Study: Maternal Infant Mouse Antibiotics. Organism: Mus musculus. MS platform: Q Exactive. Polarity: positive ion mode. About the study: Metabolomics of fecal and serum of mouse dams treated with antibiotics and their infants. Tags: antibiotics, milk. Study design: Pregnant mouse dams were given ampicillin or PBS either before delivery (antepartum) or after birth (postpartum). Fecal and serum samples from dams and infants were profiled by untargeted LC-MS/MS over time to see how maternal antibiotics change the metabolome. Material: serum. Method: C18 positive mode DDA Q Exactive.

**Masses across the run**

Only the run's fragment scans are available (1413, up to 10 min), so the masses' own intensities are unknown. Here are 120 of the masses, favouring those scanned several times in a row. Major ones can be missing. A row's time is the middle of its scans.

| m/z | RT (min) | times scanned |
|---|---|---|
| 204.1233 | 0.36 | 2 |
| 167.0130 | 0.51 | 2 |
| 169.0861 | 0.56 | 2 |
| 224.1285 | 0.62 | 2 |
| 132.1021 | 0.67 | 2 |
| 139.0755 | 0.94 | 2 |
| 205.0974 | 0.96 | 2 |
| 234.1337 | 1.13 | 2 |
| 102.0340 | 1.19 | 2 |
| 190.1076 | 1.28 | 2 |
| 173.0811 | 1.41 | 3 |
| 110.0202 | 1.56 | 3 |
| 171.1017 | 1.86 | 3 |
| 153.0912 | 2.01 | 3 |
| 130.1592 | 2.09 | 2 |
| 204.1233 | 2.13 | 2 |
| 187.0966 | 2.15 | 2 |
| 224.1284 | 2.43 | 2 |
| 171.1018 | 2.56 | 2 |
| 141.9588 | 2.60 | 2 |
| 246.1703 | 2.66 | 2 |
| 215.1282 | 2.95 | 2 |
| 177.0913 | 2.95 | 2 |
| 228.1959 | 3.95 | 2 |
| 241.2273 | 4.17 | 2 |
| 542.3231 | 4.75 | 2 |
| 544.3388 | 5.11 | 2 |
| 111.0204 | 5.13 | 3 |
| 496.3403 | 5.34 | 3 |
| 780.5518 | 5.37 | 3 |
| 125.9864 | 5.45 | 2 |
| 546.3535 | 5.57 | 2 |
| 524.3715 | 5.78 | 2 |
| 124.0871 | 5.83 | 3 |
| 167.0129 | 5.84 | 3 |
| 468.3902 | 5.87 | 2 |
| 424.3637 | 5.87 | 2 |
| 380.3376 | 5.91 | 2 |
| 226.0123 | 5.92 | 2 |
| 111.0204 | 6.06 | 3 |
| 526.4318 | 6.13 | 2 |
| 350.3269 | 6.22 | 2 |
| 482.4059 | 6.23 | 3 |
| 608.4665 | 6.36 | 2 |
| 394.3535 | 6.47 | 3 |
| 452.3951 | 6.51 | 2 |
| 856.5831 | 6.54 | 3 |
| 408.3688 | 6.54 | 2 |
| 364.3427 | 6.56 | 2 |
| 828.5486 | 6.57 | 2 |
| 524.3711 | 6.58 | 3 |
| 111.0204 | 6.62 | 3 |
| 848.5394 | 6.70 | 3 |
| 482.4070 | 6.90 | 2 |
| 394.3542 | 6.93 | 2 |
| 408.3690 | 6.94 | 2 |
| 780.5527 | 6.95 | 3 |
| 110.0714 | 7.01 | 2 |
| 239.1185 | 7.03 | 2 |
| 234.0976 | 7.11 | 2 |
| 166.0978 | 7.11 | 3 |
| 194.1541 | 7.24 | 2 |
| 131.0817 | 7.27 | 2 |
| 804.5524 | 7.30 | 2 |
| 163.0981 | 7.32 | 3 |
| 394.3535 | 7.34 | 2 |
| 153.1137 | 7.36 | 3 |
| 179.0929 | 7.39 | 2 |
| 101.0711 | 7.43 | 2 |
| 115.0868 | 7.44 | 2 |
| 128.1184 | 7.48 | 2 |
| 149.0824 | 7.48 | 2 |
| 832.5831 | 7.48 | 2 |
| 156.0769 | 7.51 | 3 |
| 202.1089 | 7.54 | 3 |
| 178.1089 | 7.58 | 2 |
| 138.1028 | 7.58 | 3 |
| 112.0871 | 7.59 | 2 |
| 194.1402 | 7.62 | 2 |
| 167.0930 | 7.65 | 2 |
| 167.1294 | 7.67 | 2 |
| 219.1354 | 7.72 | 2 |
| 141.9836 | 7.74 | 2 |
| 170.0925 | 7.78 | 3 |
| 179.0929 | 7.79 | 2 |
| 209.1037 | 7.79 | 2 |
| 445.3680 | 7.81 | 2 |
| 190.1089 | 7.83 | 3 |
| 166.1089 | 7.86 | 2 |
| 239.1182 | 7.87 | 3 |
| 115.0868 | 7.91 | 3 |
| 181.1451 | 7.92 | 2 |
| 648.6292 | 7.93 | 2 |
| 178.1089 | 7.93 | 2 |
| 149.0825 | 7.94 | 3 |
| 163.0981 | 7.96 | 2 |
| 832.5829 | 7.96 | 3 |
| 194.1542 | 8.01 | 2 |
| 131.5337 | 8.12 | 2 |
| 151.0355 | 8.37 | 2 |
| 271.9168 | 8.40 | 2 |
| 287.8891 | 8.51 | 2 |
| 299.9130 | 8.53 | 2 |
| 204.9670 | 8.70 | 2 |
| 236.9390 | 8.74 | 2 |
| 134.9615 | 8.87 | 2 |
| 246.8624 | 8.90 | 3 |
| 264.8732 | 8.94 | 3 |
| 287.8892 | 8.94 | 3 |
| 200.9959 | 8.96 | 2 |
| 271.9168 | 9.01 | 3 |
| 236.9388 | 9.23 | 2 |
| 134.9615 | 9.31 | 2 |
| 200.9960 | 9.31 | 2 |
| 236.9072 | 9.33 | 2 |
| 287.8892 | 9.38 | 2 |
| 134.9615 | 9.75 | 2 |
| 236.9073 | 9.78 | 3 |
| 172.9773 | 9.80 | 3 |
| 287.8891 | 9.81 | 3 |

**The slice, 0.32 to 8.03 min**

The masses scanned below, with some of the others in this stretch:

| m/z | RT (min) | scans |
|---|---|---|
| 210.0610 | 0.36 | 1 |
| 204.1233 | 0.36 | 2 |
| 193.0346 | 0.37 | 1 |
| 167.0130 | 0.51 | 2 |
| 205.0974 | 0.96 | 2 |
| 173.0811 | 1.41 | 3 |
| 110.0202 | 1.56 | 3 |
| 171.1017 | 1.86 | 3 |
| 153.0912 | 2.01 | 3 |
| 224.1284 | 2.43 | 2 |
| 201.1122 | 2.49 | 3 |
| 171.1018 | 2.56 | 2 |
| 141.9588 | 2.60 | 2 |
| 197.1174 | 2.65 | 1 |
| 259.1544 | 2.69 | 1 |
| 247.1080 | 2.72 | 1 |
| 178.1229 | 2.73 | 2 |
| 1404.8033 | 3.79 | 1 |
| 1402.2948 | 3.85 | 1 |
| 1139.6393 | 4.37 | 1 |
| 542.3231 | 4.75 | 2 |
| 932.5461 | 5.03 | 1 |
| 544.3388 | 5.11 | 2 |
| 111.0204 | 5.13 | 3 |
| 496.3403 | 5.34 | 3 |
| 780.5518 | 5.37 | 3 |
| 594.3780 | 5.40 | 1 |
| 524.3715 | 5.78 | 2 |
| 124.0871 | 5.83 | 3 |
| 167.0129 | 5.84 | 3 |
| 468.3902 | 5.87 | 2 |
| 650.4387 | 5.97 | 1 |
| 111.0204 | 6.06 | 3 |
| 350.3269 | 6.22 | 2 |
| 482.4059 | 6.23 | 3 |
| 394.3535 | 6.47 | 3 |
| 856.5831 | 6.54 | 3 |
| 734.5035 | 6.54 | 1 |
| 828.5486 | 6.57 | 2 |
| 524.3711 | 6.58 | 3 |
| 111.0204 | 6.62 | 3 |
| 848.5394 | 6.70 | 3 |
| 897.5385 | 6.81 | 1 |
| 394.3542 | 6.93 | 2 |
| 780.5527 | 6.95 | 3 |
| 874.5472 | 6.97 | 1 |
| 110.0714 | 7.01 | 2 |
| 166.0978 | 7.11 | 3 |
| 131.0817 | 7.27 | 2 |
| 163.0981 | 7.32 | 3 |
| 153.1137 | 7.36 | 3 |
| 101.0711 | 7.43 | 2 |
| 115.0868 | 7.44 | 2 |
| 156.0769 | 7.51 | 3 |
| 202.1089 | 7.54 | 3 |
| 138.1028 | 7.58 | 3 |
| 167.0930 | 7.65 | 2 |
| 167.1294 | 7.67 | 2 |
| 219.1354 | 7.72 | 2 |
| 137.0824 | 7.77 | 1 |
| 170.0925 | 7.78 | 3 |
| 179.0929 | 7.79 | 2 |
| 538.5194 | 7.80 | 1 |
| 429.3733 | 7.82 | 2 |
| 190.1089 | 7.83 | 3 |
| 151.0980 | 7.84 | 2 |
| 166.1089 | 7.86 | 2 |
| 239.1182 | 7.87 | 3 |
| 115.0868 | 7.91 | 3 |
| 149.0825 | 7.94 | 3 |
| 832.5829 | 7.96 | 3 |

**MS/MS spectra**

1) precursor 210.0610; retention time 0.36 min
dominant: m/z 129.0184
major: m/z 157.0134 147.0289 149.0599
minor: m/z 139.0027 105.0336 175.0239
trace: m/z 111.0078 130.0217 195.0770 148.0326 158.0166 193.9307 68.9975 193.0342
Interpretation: Likely Citric acid, O=C(O)CC(O)(CC(=O)O)C(=O)O (C6H8O7, [M+NH4]+). Estimated probability 0.72. Likely class: Carboxylic acids and derivatives.
Fragment ions: 111.0078 C5H3O3+ | 129.0184 C5H5O4+ | 147.0289 C5H7O5+ | 157.0134 C6H5O5+ | 175.0239 C6H7O6+
Possible structures for C6H8O7 [M+NH4]+ (probability): Citric acid, O=C(O)CC(O)(CC(=O)O)C(=O)O 72% | 2-(dioxiran-3-ylmethyl)-2-hydroxybutanedioic acid, O=C(O)CC(O)(CC1OO1)C(=O)O 11% | 2-[(3R)-3,5,5-trihydroxy-2-oxooxolan-3-yl]acetic acid, O=C(O)CC1(O)CC(O)(O)OC1=O 4% | 2-(1-hydroperoxyethenyl)-2-hydroxybutanedioic acid, C=C(OO)C(O)(CC(=O)O)C(=O)O 4% | not listed 9%

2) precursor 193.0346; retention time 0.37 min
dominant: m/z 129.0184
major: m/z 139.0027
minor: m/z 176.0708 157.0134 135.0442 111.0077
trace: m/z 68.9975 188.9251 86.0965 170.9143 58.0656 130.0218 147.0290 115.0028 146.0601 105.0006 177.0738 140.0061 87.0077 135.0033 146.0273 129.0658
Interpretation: Comes out with scan 1, and the two masses fit one molecule, C6H8O7, as [M+NH4]+ there and [M+H]+ here. Tentatively Citric acid, O=C(O)CC(O)(CC(=O)O)C(=O)O (C6H8O7, [M+H]+). Estimated probability 0.57.
Fragment ions: 68.9975 C3HO2+ | 111.0077 C5H3O3+ | 129.0184 C5H5O4+ | 157.0134 C6H5O5+
Possible structures for C6H8O7 [M+H]+ (probability): Citric acid, O=C(O)CC(O)(CC(=O)O)C(=O)O 57% | 2-(dioxiran-3-ylmethyl)-2-hydroxybutanedioic acid, O=C(O)CC(O)(CC1OO1)C(=O)O 11% | 2-[(3R)-3,5,5-trihydroxy-2-oxooxolan-3-yl]acetic acid, O=C(O)CC1(O)CC(O)(O)OC1=O 10% | 2-(1-hydroperoxyethenyl)-2-hydroxybutanedioic acid, C=C(OO)C(O)(CC(=O)O)C(=O)O 5% | 3-formyloxy-3-hydroxypentanedioic acid, O=COC(O)(CC(=O)O)CC(=O)O 4% | not listed 13%

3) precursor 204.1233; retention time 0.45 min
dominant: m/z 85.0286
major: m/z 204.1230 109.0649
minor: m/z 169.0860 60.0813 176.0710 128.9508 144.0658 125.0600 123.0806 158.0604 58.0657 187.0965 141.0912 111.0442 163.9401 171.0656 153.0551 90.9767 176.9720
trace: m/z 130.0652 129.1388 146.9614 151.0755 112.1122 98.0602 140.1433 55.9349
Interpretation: The ion is C9H18NO4+. Estimated probability 1.00.
Fragment ions: 58.0657 C3H8N+ | 60.0813 C3H10N+ | 85.0286 C4H5O2+ | 98.0602 C5H8NO+ | 109.0649 C7H9O+ | 111.0442 C6H7O2+ | 112.1122 C7H14N+ | 123.0806 C8H11O+ | 125.0600 C7H9O2+ | 141.0912 C8H13O2+ | 144.0658 C6H10NO3+ | 151.0755 C9H11O2+ | 169.0860 C9H13O3+ | 187.0965 C9H15O4+ | 204.1230 C9H18NO4+ precursor

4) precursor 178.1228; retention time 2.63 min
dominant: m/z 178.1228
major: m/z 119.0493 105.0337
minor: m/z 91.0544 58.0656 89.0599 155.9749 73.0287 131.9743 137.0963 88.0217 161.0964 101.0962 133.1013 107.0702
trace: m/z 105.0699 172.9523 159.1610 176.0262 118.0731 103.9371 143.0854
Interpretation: The ion is C11H16NO+. Estimated probability 1.00.
Fragment ions: 58.0656 C3H8N+ | 91.0544 C7H7+ | 101.0962 C6H13O+ | 105.0337 C7H5O+ | 105.0699 C8H9+ | 119.0493 C8H7O+ | 133.1013 C10H13+ | 137.0963 C9H13O+ | 143.0854 C11H11+ | 161.0964 C11H13O+ | 178.1228 C11H16NO+ precursor
Possible structures for C11H16NO [M]+ (probability): trimethyl(phenacyl)azanium, C[N+](C)(C)CC(=O)c1ccccc1 32% | not listed 68%

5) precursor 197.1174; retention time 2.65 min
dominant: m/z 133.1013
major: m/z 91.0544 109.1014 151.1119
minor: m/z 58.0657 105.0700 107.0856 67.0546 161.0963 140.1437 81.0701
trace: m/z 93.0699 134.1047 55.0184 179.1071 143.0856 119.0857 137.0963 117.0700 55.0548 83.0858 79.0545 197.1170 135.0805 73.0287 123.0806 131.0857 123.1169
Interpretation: The ion is C11H17O3+. Estimated probability 1.00.
Fragment ions: 55.0184 C3H3O+ | 55.0548 C4H7+ | 67.0546 C5H7+ | 79.0545 C6H7+ | 81.0701 C6H9+ | 83.0858 C6H11+ | 91.0544 C7H7+ | 93.0699 C7H9+ | 105.0700 C8H9+ | 107.0856 C8H11+ | 109.1014 C8H13+ | 117.0700 C9H9+ | 119.0857 C9H11+ | 133.1013 C10H13+ | 137.0963 C9H13O+ | 143.0856 C11H11+ | 151.1119 C10H15O+ | 161.0963 C11H13O+ | 179.1071 C11H15O2+ | 197.1170 C11H17O3+ precursor
Possible structures for C11H16O3 [M+H]+ (probability): Loliolide, CC1(C)CC(O)CC2(C)OC(=O)C=C12 26% | 1-oxacyclododec-9-ene-2,12-dione, O=C1CC=CCCCCCCC(=O)O1 4% | not listed 70%

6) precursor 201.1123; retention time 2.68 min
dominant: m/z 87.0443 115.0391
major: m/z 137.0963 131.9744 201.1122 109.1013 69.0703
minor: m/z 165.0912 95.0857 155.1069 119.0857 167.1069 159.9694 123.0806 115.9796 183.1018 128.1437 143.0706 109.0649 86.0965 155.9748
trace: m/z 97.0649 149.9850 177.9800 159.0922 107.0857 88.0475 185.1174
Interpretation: The ion is best explained as C10H17O4+.
Fragment ions: 69.0703 C5H9+ | 87.0443 C4H7O2+ | 95.0857 C7H11+ | 97.0649 C6H9O+ | 107.0857 C8H11+ | 109.0649 C7H9O+ | 109.1013 C8H13+ | 115.0391 C5H7O3+ | 119.0857 C9H11+ | 123.0806 C8H11O+ | 137.0963 C9H13O+ | 143.0706 C7H11O3+ | 155.1069 C9H15O2+ | 165.0912 C10H13O2+ | 183.1018 C10H15O3+ | 201.1122 C10H17O4+ precursor

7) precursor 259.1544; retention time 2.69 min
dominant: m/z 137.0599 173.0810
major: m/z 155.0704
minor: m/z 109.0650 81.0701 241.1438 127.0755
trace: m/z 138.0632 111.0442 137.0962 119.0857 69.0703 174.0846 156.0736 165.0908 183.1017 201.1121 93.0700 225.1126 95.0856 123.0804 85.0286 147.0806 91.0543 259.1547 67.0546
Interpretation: The ion is C13H23O5+. Estimated probability 0.99.
Fragment ions: 69.0703 C5H9+ | 81.0701 C6H9+ | 109.0650 C7H9O+ | 111.0442 C6H7O2+ | 119.0857 C9H11+ | 127.0755 C7H11O2+ | 137.0599 C8H9O2+ | 137.0962 C9H13O+ | 155.0704 C8H11O3+ | 165.0908 C10H13O2+ | 173.0810 C8H13O4+ | 241.1438 C13H21O4+ | 259.1547 C13H23O5+ precursor

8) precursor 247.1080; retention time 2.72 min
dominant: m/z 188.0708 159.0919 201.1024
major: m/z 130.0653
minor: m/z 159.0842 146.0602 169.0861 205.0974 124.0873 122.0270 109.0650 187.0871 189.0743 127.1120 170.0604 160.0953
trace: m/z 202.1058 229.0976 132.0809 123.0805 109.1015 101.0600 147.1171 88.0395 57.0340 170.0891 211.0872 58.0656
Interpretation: C13H14N2O3, [M+H]+: N-Acetyltryptophan or an isomer (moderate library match). CC(=O)NC(Cc1c[nH]c2ccccc12)C(=O)O.
Fragment ions: 88.0395 C3H6NO2+ | 130.0653 C9H8N+ | 132.0809 C9H10N+ | 146.0602 C9H8NO+ | 159.0919 C10H11N2+ | 170.0604 C11H8NO+ | 187.0871 C11H11N2O+ | 188.0708 C11H10NO2+ | 201.1024 C12H13N2O+ | 205.0974 C11H13N2O2+ | 211.0872 C13H11N2O+ | 229.0976 C13H13N2O2+

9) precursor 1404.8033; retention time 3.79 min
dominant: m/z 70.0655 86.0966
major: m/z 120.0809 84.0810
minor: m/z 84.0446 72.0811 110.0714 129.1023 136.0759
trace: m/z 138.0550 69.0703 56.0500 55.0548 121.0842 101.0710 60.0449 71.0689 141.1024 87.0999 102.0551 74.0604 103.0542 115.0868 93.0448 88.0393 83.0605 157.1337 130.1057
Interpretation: By mass alone: 138.0550 C7H8NO2+, 136.0759 C8H10NO+, 129.1023 C6H13N2O+, 120.0809 C8H10N+, 110.0714 C5H8N3+, 86.0966 C5H12N+, 84.0810 C5H10N+, 84.0446 C4H6NO+, 72.0811 C4H10N+, 70.0655 C4H8N+, 69.0703 C5H9+, 56.0500 C3H6N+, 55.0548 C4H7+.

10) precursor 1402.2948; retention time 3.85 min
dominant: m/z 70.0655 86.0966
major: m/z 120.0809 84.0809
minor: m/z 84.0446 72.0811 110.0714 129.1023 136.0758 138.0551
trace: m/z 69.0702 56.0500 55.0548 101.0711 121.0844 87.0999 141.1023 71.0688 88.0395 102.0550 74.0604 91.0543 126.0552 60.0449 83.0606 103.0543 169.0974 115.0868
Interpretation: By mass alone: 138.0551 C7H8NO2+, 136.0758 C8H10NO+, 129.1023 C6H13N2O+, 120.0809 C8H10N+, 110.0714 C5H8N3+, 101.0711 C4H9N2O+, 86.0966 C5H12N+, 84.0809 C5H10N+, 84.0446 C4H6NO+, 72.0811 C4H10N+, 70.0655 C4H8N+, 69.0702 C5H9+, 56.0500 C3H6N+, 55.0548 C4H7+.

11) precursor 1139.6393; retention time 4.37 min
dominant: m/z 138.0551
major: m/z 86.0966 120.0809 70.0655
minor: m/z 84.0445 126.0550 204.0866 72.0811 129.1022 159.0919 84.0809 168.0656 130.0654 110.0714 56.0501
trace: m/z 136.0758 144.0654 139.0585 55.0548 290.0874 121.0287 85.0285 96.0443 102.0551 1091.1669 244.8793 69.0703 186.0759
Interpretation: By mass alone: 168.0656 C8H10NO3+, 159.0919 C10H11N2+, 144.0654 C6H10NO3+, 138.0551 C7H8NO2+, 136.0758 C8H10NO+, 130.0654 C9H8N+, 129.1022 C6H13N2O+, 126.0550 C6H8NO2+, 120.0809 C8H10N+, 110.0714 C5H8N3+, 102.0551 C4H8NO2+, 96.0443 C5H6NO+, 86.0966 C5H12N+, 85.0285 C4H5O2+, 84.0809 C5H10N+, 84.0445 C4H6NO+, 72.0811 C4H10N+, 70.0655 C4H8N+, 69.0703 C5H9+, 56.0501 C3H6N+, 55.0548 C4H7+.

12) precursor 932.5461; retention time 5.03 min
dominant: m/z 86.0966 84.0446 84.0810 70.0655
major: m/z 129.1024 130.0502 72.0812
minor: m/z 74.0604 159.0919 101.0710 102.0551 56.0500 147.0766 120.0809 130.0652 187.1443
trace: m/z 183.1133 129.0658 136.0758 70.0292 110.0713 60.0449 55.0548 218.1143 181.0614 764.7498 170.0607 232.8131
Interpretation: By mass alone: 159.0919 C10H11N2+, 147.0766 C5H11N2O3+, 136.0758 C8H10NO+, 130.0652 C9H8N+, 130.0502 C5H8NO3+, 129.1024 C6H13N2O+, 129.0658 C5H9N2O2+, 120.0809 C8H10N+, 110.0713 C5H8N3+, 102.0551 C4H8NO2+, 101.0710 C4H9N2O+, 86.0966 C5H12N+, 84.0810 C5H10N+, 84.0446 C4H6NO+, 74.0604 C3H8NO+, 72.0812 C4H10N+, 70.0655 C4H8N+, 70.0292 C3H4NO+, 60.0449 C2H6NO+, 56.0500 C3H6N+, 55.0548 C4H7+.

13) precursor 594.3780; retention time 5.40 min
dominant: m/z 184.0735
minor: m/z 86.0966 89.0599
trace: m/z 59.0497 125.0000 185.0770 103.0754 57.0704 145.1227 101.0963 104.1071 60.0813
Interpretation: Probably PC 21:1;O, C29H56NO9P, as [M+H]+. Estimated probability 0.75.
Fragment ions: 59.0497 C3H7O+ | 86.0966 C5H12N+ | 89.0599 C4H9O2+ | 125.0000 C2H6O4P+ | 184.0735 C5H15NO4P+

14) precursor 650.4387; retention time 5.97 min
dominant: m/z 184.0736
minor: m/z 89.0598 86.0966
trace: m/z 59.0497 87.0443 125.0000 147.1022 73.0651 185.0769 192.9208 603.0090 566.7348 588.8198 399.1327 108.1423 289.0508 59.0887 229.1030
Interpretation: Tentatively the lipid PC 25:1;O (C33H64NO9P, [M+H]+). Estimated probability 0.52.
Fragment ions: 59.0497 C3H7O+ | 86.0966 C5H12N+ | 87.0443 C4H7O2+ | 125.0000 C2H6O4P+ | 184.0736 C5H15NO4P+

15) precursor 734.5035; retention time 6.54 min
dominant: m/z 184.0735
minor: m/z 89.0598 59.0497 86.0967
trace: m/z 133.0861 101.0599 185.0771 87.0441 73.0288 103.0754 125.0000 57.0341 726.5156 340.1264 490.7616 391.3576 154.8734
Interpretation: By mass alone: 133.0861 C6H13O3+, 101.0599 C5H9O2+, 89.0598 C4H9O2+, 87.0441 C4H7O2+, 86.0967 C5H12N+, 59.0497 C3H7O+.

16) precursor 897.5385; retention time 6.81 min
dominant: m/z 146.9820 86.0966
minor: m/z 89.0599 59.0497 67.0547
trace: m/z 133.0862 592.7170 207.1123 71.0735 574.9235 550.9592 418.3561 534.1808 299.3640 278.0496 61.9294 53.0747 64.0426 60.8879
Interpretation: By mass alone: 133.0862 C6H13O3+, 89.0599 C4H9O2+, 86.0966 C5H12N+, 67.0547 C5H7+, 59.0497 C3H7O+.

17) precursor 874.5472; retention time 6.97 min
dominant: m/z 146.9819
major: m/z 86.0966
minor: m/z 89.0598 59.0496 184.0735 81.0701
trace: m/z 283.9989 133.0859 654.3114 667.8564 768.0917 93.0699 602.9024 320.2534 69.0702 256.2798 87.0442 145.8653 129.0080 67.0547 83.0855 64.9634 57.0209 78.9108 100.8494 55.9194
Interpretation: By mass alone: 133.0859 C6H13O3+, 93.0699 C7H9+, 89.0598 C4H9O2+, 87.0442 C4H7O2+, 86.0966 C5H12N+, 83.0855 C6H11+, 81.0701 C6H9+, 69.0702 C5H9+, 67.0547 C5H7+, 59.0496 C3H7O+.

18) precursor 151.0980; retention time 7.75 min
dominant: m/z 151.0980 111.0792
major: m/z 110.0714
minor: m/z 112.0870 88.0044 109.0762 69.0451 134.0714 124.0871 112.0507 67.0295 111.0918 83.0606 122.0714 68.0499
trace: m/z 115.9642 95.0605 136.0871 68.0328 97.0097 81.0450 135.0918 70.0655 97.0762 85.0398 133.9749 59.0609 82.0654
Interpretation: The ion is C7H11N4+. Estimated probability 0.99.
Fragment ions: 59.0609 C2H7N2+ | 67.0295 C3H3N2+ | 68.0499 C4H6N+ | 69.0451 C3H5N2+ | 70.0655 C4H8N+ | 81.0450 C4H5N2+ | 82.0654 C5H8N+ | 83.0606 C4H7N2+ | 95.0605 C5H7N2+ | 97.0762 C5H9N2+ | 109.0762 C6H9N2+ | 110.0714 C5H8N3+ | 111.0918 C6H11N2+ | 112.0870 C5H10N3+ | 122.0714 C6H8N3+ | 124.0871 C6H10N3+ | 134.0714 C7H8N3+ | 151.0980 C7H11N4+ precursor

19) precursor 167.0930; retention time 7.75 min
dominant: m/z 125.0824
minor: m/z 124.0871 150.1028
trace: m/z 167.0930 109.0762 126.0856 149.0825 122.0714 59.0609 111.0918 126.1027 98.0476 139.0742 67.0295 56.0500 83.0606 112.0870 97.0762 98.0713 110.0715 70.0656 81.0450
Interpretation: The ion is C7H11N4O+. Estimated probability 0.98.
Fragment ions: 59.0609 C2H7N2+ | 109.0762 C6H9N2+ | 122.0714 C6H8N3+ | 124.0871 C6H10N3+ | 125.0824 C5H9N4+ | 149.0825 C7H9N4+ | 167.0930 C7H11N4O+ precursor

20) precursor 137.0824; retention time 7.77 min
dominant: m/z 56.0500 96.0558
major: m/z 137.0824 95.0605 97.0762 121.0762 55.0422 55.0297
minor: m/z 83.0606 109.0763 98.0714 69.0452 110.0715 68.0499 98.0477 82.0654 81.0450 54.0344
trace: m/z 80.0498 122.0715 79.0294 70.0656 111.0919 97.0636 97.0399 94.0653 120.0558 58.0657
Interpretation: The ion is C6H9N4+. Estimated probability 0.96.
Fragment ions: 54.0344 C3H4N+ | 55.0297 C2H3N2+ | 56.0500 C3H6N+ | 68.0499 C4H6N+ | 69.0452 C3H5N2+ | 70.0656 C4H8N+ | 79.0294 C4H3N2+ | 80.0498 C5H6N+ | 81.0450 C4H5N2+ | 82.0654 C5H8N+ | 83.0606 C4H7N2+ | 95.0605 C5H7N2+ | 96.0558 C4H6N3+ | 97.0762 C5H9N2+ | 98.0714 C4H8N3+ | 110.0715 C5H8N3+ | 120.0558 C6H6N3+ | 137.0824 C6H9N4+ precursor

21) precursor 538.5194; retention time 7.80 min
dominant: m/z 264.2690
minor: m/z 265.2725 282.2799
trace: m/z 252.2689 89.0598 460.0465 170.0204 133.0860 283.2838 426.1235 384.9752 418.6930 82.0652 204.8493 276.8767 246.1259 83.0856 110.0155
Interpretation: ceramide; Cer 18:1;O2/16:0; C34H67NO3; [M+H]+. Double-bond positions are not determined.
Fragment ions: 252.2689 C17H34N+ | 264.2690 C18H34N+ | 282.2799 C18H36NO+

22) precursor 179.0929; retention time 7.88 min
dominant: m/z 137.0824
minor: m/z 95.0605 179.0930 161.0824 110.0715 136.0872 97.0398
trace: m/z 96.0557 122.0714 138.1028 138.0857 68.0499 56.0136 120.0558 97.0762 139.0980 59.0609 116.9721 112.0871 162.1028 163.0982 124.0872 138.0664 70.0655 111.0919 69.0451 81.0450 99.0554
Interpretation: The ion is C8H11N4O+. Estimated probability 0.96.
Fragment ions: 56.0136 C2H2NO+ | 59.0609 C2H7N2+ | 68.0499 C4H6N+ | 95.0605 C5H7N2+ | 96.0557 C4H6N3+ | 97.0398 C4H5N2O+ | 97.0762 C5H9N2+ | 110.0715 C5H8N3+ | 112.0871 C5H10N3+ | 120.0558 C6H6N3+ | 122.0714 C6H8N3+ | 136.0872 C7H10N3+ | 137.0824 C6H9N4+ | 161.0824 C8H9N4+ | 179.0930 C8H11N4O+ precursor

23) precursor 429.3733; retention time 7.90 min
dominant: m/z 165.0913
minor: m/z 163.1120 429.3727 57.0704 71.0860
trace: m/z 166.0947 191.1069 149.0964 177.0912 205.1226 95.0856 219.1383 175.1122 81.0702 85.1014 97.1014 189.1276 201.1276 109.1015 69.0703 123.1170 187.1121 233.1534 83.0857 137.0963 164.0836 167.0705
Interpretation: The ion is C29H49O2+. Estimated probability 0.99. Likely class: Prenol lipids.
Fragment ions: 57.0704 C4H9+ | 71.0860 C5H11+ | 81.0702 C6H9+ | 85.1014 C6H13+ | 95.0856 C7H11+ | 149.0964 C10H13O+ | 163.1120 C11H15O+ | 165.0913 C10H13O2+ | 175.1122 C12H15O+ | 177.0912 C11H13O2+ | 191.1069 C12H15O2+ | 205.1226 C13H17O2+ | 219.1383 C14H19O2+ | 429.3727 C29H49O2+ precursor

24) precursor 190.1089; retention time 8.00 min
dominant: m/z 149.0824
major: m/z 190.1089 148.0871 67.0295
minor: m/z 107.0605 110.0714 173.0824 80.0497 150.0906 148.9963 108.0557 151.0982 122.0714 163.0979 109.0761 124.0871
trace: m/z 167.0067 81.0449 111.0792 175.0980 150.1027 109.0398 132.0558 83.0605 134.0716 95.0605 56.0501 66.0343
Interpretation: The ion is C9H12N5+. Estimated probability 0.99.
Fragment ions: 56.0501 C3H6N+ | 66.0343 C4H4N+ | 67.0295 C3H3N2+ | 80.0497 C5H6N+ | 81.0449 C4H5N2+ | 83.0605 C4H7N2+ | 95.0605 C5H7N2+ | 107.0605 C6H7N2+ | 108.0557 C5H6N3+ | 109.0761 C6H9N2+ | 110.0714 C5H8N3+ | 122.0714 C6H8N3+ | 124.0871 C6H10N3+ | 132.0558 C7H6N3+ | 134.0716 C7H8N3+ | 148.0871 C8H10N3+ | 149.0824 C7H9N4+ | 150.0906 C7H10N4+• | 150.1027 C8H12N3+ | 151.0982 C7H11N4+ | 163.0979 C8H11N4+ | 173.0824 C9H9N4+ | 190.1089 C9H12N5+ precursor

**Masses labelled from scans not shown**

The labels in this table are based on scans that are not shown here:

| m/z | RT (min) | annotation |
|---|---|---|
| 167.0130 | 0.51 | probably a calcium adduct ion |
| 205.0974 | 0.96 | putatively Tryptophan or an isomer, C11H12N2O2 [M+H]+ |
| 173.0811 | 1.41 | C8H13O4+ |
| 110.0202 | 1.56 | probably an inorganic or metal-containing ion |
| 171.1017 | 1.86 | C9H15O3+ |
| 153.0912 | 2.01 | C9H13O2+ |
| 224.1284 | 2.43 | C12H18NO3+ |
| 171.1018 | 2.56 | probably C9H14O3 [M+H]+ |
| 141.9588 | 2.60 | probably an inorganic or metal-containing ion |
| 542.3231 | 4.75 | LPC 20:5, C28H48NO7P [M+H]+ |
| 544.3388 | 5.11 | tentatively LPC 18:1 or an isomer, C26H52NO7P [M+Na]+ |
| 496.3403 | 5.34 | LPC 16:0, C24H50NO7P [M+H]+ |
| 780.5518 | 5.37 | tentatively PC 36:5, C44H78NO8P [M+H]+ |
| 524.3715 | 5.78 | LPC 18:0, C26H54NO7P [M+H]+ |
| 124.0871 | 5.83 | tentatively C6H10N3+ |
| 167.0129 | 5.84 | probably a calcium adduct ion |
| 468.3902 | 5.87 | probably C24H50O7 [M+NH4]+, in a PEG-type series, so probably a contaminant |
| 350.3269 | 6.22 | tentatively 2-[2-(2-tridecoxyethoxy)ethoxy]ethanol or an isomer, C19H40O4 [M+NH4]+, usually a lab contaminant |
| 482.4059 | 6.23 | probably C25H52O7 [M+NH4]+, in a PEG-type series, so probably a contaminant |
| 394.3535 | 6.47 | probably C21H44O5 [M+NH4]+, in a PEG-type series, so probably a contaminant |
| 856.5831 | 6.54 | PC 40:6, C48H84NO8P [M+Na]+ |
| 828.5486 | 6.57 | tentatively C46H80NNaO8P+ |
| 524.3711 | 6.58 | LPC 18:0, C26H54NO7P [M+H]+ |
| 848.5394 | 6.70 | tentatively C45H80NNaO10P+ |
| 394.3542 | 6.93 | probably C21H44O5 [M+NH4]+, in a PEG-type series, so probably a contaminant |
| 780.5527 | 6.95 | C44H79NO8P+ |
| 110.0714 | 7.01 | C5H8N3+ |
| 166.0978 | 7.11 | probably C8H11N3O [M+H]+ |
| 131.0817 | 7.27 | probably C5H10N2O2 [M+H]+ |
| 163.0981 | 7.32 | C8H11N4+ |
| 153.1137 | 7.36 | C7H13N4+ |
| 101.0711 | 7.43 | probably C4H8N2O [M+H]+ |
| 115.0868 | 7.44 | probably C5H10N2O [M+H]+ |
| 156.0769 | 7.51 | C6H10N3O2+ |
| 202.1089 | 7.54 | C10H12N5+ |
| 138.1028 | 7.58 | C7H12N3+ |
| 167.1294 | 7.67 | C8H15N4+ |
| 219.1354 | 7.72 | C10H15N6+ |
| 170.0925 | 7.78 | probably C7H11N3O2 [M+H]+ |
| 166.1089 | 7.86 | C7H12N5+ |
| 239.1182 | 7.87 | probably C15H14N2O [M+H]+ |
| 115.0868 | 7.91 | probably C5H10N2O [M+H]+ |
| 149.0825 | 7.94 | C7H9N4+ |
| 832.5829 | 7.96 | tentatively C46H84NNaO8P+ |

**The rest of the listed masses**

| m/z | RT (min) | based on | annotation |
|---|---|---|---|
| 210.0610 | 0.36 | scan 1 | likely Citric acid, C6H8O7 [M+NH4]+ |
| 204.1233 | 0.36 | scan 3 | C9H18NO4+ |
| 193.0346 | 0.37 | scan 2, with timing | probably [M+H]+ of the molecule that gives 210.0610 (likely Citric acid) |
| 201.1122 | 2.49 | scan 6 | C10H17O4+ |
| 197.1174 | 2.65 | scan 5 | C11H17O3+ |
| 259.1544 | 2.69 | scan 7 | C13H23O5+ |
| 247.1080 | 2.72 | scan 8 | tentatively N-Acetyltryptophan or an isomer, C13H14N2O3 [M+H]+ |
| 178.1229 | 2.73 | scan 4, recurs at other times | C11H16NO+ (perhaps background, or a peak's tail) |
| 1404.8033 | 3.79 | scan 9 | unknown |
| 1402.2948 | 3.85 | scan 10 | unknown |
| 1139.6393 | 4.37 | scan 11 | unknown |
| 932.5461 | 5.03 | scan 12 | unknown |
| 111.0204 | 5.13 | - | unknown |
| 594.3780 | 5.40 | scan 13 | likely PC 21:1;O, C29H56NO9P [M+H]+ |
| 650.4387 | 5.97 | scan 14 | tentatively PC 25:1;O, C33H64NO9P [M+H]+ |
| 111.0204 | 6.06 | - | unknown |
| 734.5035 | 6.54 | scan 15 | unknown |
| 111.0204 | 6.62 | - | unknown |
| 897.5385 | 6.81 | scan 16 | unknown |
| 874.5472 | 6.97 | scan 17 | unknown |
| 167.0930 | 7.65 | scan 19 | C7H11N4O+ |
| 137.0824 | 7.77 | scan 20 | C6H9N4+ |
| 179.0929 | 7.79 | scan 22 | C8H11N4O+ |
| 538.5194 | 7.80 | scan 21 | Cer 18:1;O2/16:0, C34H67NO3 [M+H]+ |
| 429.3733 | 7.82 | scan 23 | C29H49O2+ |
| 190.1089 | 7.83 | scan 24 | C9H12N5+ |
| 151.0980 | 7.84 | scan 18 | C7H11N4+ |

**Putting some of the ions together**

- At 0.36 min, 2 masses probably come from one molecule, likely Citric acid (C6H8O7): 210.0610 [M+NH4]+ and 193.0346 [M+H]+.